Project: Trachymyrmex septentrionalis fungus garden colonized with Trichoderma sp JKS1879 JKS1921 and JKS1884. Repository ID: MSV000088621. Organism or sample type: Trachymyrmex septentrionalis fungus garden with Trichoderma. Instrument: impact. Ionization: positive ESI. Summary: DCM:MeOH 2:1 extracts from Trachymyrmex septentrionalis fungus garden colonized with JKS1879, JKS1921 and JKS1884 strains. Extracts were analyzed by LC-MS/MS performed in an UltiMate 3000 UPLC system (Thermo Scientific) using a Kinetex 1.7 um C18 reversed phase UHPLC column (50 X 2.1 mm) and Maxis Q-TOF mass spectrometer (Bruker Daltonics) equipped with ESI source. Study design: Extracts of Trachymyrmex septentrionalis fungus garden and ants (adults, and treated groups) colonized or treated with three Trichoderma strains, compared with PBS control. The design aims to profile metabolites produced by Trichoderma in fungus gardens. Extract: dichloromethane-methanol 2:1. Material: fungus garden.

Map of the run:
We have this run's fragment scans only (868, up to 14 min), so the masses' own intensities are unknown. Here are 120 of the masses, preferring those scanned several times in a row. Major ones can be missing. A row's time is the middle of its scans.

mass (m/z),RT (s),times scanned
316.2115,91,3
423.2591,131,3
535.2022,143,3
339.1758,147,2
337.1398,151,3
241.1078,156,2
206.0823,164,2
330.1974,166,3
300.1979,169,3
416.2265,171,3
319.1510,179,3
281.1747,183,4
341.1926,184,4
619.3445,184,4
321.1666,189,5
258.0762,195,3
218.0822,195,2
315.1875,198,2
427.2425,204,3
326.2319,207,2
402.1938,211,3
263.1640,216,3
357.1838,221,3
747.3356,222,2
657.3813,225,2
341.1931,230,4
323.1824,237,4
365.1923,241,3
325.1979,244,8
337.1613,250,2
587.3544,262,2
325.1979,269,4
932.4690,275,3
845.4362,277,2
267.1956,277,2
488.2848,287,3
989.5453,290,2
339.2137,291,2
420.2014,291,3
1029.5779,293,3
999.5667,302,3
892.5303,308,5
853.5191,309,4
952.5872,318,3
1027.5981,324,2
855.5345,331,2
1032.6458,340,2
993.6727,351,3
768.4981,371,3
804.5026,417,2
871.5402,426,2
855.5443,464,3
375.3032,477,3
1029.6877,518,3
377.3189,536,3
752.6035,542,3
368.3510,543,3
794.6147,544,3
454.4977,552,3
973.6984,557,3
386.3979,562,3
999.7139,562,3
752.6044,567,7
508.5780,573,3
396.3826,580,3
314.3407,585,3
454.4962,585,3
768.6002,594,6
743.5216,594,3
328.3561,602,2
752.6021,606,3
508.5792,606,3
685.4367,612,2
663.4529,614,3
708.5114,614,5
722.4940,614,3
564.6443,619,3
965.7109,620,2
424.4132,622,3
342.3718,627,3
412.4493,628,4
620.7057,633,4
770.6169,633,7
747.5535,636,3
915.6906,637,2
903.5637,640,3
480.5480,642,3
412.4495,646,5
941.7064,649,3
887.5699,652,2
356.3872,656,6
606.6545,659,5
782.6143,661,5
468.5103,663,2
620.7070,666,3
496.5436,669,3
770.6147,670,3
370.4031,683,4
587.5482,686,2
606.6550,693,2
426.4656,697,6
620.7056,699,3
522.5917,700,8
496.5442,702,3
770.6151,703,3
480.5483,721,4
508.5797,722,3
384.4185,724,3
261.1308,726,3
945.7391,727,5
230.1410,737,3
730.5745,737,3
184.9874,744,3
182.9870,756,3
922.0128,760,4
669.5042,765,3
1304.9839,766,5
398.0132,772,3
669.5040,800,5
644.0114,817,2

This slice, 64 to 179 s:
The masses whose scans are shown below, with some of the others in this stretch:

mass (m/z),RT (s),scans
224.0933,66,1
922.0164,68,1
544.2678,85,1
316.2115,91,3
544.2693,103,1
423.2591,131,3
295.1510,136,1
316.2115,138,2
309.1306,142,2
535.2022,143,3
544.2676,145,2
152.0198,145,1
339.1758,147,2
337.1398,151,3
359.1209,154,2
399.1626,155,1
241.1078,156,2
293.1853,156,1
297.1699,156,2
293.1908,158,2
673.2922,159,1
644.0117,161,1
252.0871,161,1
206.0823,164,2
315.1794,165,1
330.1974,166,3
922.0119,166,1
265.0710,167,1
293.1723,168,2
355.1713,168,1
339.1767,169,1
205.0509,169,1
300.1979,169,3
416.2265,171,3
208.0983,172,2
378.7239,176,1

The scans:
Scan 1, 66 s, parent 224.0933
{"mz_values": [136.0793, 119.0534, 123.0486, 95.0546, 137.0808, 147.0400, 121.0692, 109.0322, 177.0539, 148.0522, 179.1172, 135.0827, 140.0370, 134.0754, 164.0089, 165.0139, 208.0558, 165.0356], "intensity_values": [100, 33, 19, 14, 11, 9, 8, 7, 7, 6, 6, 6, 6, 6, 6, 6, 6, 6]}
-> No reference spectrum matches. Formula candidates: C8H18NO4S+, score 0.18.

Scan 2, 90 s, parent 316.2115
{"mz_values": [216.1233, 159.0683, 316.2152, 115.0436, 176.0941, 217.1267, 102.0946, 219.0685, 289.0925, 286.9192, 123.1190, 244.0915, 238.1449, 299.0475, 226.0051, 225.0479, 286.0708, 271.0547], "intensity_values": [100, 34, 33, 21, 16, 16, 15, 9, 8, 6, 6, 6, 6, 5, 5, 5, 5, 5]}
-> Ion formula probably C16H30NO5+. The call may need more than this one scan.
Structure candidates for C16H29NO5 [M+H]+, most likely first: COC(=O)CCC(=O)OCCN1C(C)(C)CC(O)CC1(C)C 0.13 | none of these 0.87

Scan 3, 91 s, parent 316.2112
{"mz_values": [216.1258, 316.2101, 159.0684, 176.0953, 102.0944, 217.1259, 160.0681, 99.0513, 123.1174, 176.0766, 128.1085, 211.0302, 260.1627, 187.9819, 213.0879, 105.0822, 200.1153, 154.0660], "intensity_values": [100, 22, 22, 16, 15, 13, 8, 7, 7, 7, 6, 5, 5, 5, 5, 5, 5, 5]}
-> Assigned product ions: 216.1258 C10H18NO4+, 123.1174 C9H15+. Ion formula probably C16H30NO5+.
Structure candidates for C16H29NO5 [M+H]+, most likely first: COC(=O)CCC(=O)OCCN1C(C)(C)CC(O)CC1(C)C 0.25 | C=C(CC(=O)OC)OOCCN1C(C)(C)CC(O)CC1(C)C 0.14 | none of these 0.61

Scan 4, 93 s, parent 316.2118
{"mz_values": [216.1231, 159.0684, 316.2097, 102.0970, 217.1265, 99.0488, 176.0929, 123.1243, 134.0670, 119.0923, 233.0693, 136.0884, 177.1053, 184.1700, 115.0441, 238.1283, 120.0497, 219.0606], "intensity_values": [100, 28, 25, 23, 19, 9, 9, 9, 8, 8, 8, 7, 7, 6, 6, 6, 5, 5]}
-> Fragment formulas: 216.1231 C10H18NO4+, 184.1700 C11H22NO+, 176.0929 C7H14NO4+. Ion formula probably C16H30NO5+.
Structure candidates for C16H29NO5 [M+H]+, most likely first: COC(=O)CCC(=O)OCCN1C(C)(C)CC(O)CC1(C)C 0.29 | C=C(CC(=O)OC)OOCCN1C(C)(C)CC(O)CC1(C)C 0.12 | none of these 0.59

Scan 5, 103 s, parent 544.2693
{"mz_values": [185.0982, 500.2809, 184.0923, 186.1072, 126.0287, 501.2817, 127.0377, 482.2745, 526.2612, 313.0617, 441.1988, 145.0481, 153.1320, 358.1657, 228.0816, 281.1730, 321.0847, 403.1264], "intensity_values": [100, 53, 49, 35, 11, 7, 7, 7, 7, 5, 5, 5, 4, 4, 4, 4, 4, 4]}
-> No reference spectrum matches. Formula candidates: C28H43NNaO6S+, score 0.45. Precursor loses CO2 to 500.2809.

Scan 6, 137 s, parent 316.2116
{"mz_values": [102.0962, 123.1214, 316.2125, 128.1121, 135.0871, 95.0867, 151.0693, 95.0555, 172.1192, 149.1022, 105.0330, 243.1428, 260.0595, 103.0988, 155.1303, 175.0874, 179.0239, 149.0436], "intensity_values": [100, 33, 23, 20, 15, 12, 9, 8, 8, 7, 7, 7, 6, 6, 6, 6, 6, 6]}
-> Ion formula probably C16H30NO5+. A better scan would help confirm this. Some main peaks are unassigned, so the spectrum may be mixed.

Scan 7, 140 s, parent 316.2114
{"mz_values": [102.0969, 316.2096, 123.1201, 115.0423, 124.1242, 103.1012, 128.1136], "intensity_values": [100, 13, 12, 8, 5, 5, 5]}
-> Ion formula C16H30NO5+; adduct and structure open. A better scan would help confirm this. Some main peaks are unassigned, so the spectrum may be mixed.

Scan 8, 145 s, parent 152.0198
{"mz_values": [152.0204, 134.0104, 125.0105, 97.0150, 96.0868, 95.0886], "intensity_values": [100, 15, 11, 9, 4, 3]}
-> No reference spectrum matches. No formula scored well. Precursor loses H2O to 134.0104, HCN to 125.0105.

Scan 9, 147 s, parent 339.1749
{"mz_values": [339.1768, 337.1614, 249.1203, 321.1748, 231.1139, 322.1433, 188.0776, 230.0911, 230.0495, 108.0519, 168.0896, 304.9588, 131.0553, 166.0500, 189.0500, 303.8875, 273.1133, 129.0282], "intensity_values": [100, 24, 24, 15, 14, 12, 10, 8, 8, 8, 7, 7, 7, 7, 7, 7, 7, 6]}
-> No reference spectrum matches. No formula scored well.

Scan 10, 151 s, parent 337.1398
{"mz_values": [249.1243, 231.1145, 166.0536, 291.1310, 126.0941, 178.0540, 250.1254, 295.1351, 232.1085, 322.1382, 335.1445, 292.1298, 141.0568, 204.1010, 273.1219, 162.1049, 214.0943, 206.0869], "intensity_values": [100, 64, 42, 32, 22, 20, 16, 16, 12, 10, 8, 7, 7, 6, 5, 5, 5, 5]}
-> Assigned product ions: 249.1243 C13H17N2O3+, 231.1145 C13H15N2O2+. Ion C16H21N2O6+, likely [M+H]+ of C16H20N2O6; structure open. Class: Carboxylic acids and derivatives.

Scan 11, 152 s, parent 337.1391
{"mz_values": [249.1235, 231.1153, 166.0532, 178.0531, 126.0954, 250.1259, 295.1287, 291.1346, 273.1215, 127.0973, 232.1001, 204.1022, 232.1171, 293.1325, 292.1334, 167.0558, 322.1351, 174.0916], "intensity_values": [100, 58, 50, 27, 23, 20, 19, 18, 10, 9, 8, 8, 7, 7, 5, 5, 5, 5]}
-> Assigned product ions: 249.1235 C13H17N2O3+, 231.1153 C13H15N2O2+. Ion C16H21N2O6+, likely [M+H]+ of C16H20N2O6; structure open. Class: Carboxylic acids and derivatives.

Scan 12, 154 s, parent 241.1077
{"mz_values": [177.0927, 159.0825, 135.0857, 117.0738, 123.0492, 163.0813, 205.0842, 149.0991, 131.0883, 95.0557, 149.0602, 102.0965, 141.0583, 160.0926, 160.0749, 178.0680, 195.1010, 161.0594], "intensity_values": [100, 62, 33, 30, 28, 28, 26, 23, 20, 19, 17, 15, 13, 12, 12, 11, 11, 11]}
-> Ion formula probably C12H17O5+.

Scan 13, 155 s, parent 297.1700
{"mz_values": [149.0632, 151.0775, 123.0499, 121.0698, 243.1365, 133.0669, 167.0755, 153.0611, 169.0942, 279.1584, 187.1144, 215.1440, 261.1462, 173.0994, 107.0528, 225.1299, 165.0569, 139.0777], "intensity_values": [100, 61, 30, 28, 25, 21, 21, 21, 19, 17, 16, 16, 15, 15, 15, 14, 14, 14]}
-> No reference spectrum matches. No formula scored well.

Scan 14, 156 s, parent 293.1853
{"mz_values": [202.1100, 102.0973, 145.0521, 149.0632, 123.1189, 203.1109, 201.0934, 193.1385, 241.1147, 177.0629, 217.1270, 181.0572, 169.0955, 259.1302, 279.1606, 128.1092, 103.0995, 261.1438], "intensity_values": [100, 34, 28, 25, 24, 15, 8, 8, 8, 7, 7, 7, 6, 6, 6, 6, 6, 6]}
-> Ion C16H25N2O3+, likely [M+H]+ of C16H24N2O3; structure open.

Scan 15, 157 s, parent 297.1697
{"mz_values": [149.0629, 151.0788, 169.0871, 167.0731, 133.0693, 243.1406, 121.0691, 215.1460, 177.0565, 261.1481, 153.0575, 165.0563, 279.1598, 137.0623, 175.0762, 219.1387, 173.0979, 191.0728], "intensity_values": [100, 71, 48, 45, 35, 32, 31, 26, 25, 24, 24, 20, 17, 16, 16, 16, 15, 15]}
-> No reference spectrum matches. No formula scored well. Precursor loses H2O to 279.1598, 3 H2O to 243.1406.

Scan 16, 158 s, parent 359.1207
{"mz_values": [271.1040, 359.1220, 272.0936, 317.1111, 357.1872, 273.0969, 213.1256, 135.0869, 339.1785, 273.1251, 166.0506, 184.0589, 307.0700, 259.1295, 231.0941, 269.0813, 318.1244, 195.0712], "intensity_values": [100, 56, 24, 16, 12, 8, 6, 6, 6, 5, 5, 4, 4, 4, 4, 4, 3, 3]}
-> Comes out with scan 10, and together they fit one molecule, C16H20N2O6, as [M+H]+ there and [M+Na]+ here. So this ion is probably C16H20N2NaO6+.

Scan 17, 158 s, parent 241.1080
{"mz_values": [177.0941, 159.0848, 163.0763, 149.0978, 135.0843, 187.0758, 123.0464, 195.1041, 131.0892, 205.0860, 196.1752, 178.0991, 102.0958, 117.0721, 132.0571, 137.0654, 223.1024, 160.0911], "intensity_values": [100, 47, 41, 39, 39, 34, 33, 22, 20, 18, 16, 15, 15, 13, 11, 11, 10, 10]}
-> Assigned ions: 163.0763 C10H11O2+, 149.0978 C10H13O+. Ion formula probably C12H17O5+. Some main peaks are unassigned, so the spectrum may be mixed.

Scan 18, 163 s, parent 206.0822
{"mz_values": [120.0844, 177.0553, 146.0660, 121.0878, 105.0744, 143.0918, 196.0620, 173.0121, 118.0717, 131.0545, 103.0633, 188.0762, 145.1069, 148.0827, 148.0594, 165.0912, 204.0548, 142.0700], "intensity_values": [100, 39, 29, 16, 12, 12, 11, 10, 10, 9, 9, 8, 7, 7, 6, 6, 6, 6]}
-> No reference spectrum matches. No formula scored well.

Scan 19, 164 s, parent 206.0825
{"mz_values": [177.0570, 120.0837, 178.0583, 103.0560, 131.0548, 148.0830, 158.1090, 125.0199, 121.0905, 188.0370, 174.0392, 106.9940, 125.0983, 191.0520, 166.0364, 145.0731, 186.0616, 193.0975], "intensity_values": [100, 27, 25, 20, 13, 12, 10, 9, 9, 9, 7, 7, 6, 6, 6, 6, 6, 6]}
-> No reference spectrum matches. No formula scored well. Precursor loses C3H2O3 to 120.0837. By mass alone: 103.0560 C8H7+.

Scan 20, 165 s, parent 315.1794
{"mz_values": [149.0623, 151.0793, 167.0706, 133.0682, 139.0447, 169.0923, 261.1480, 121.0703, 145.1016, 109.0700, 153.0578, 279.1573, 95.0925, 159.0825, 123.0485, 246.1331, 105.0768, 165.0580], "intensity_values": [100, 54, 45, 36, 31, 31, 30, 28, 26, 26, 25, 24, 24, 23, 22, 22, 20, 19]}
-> Peaks explained: 261.1480 C16H21O3+, 167.0706 C9H11O3+, 159.0825 C11H11O+, 145.1016 C11H13+. Ion C16H27O6+, likely [M+H]+ of C16H26O6; structure open. Some main peaks are unassigned, so the spectrum may be mixed.

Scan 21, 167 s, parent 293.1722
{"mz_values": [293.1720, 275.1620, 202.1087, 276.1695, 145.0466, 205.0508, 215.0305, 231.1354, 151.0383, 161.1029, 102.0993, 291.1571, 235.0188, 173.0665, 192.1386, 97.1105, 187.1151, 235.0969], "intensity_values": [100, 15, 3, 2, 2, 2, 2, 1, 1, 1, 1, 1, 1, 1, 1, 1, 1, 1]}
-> Ion C15H26NaO4+, likely [M+Na]+ of C15H26O4; structure open. A better scan would help confirm this.

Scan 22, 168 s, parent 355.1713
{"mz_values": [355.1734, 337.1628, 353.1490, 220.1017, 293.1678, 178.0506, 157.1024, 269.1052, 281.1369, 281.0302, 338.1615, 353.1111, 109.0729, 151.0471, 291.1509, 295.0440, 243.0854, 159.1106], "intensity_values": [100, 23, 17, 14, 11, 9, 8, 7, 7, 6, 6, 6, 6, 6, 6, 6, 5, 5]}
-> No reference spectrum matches. No formula scored well. Precursor loses H2O to 337.1628. By mass alone: 157.1024 C12H13+.

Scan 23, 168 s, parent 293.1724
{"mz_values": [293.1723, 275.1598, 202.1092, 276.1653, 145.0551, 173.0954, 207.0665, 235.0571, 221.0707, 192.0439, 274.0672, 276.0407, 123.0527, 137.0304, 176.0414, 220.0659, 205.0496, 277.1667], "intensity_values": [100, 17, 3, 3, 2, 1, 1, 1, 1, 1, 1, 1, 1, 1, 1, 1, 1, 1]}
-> Ion formula probably C15H26NaO4+. A better scan would help confirm this.

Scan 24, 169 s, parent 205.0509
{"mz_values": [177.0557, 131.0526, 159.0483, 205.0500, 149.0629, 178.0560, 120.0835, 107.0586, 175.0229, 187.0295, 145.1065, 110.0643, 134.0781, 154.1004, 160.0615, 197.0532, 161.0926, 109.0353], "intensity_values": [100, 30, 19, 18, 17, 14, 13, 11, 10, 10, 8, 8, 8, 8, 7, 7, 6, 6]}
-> Ion formula probably C11H9O4+. The call may need more than this one scan.

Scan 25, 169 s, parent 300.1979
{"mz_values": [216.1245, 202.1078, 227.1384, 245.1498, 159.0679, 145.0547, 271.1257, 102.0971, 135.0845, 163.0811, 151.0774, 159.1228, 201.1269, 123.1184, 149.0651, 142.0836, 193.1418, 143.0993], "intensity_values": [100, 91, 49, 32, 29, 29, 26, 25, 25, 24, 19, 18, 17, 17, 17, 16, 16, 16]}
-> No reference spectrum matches. No formula scored well. By mass alone: 151.0774 C9H11O2+, 123.1184 C9H15+.

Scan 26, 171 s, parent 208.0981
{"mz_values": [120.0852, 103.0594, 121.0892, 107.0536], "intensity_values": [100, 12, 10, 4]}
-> Ion formula probably C11H14NO3+. A better scan would help confirm this. Some main peaks are unassigned, so the spectrum may be mixed.

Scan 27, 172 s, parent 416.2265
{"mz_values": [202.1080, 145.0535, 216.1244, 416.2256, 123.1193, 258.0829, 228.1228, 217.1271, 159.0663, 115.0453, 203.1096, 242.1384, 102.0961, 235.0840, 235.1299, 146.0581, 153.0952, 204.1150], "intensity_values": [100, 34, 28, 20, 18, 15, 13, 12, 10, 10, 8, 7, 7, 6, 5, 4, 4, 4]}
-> Ion C20H34NO8+, likely [M+H]+ of C20H33NO8; structure open. A better scan would help confirm this.
Structure candidates for C20H33NO8 [M+H]+, most likely first: COC(=O)CCC(=O)OCCN1C(C)(C)CC(OC(=O)CCC(=O)O)CC1(C)C (in silico) 0.16 | none of these 0.84

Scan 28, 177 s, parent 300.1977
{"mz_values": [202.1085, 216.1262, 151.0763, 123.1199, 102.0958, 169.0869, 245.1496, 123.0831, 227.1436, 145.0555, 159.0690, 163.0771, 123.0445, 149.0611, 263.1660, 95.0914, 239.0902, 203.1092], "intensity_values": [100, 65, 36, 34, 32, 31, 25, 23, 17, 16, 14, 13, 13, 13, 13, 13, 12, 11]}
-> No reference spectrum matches. No formula scored well.

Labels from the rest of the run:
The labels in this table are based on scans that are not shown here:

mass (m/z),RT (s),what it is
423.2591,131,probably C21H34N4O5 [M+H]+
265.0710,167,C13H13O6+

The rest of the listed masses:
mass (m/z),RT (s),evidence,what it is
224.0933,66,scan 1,not assigned
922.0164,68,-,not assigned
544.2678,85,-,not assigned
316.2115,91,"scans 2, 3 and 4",tentatively C16H30NO5+
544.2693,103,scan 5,not assigned
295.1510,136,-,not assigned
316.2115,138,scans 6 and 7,tentatively C16H30NO5+ (the spectrum may be mixed)
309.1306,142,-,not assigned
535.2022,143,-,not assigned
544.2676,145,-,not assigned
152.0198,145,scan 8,not assigned
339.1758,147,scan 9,not assigned
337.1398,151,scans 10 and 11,probably C16H20N2O6 [M+H]+
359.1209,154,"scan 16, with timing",probably [M+Na]+ of the molecule that gives 337.1398 (C16H20N2O6)
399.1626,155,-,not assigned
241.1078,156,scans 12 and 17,tentatively C12H17O5+
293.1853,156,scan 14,probably C16H24N2O3 [M+H]+
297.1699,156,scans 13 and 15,not assigned
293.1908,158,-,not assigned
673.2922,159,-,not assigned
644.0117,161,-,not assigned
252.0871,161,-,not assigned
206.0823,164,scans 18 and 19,not assigned
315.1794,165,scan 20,probably C16H26O6 [M+H]+ (the spectrum may be mixed)
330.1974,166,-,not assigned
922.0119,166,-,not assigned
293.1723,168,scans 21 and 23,probably C15H26O4 [M+Na]+
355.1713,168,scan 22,not assigned
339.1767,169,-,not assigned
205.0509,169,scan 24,tentatively C11H9O4+
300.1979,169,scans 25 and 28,not assigned
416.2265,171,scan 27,probably C20H33NO8 [M+H]+
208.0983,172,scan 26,tentatively C11H14NO3+ (the spectrum may be mixed)
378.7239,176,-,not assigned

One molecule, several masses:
- At 151 s, 2 masses probably come from one molecule, C16H20N2O6: 337.1398 [M+H]+ and 359.1209 [M+Na]+.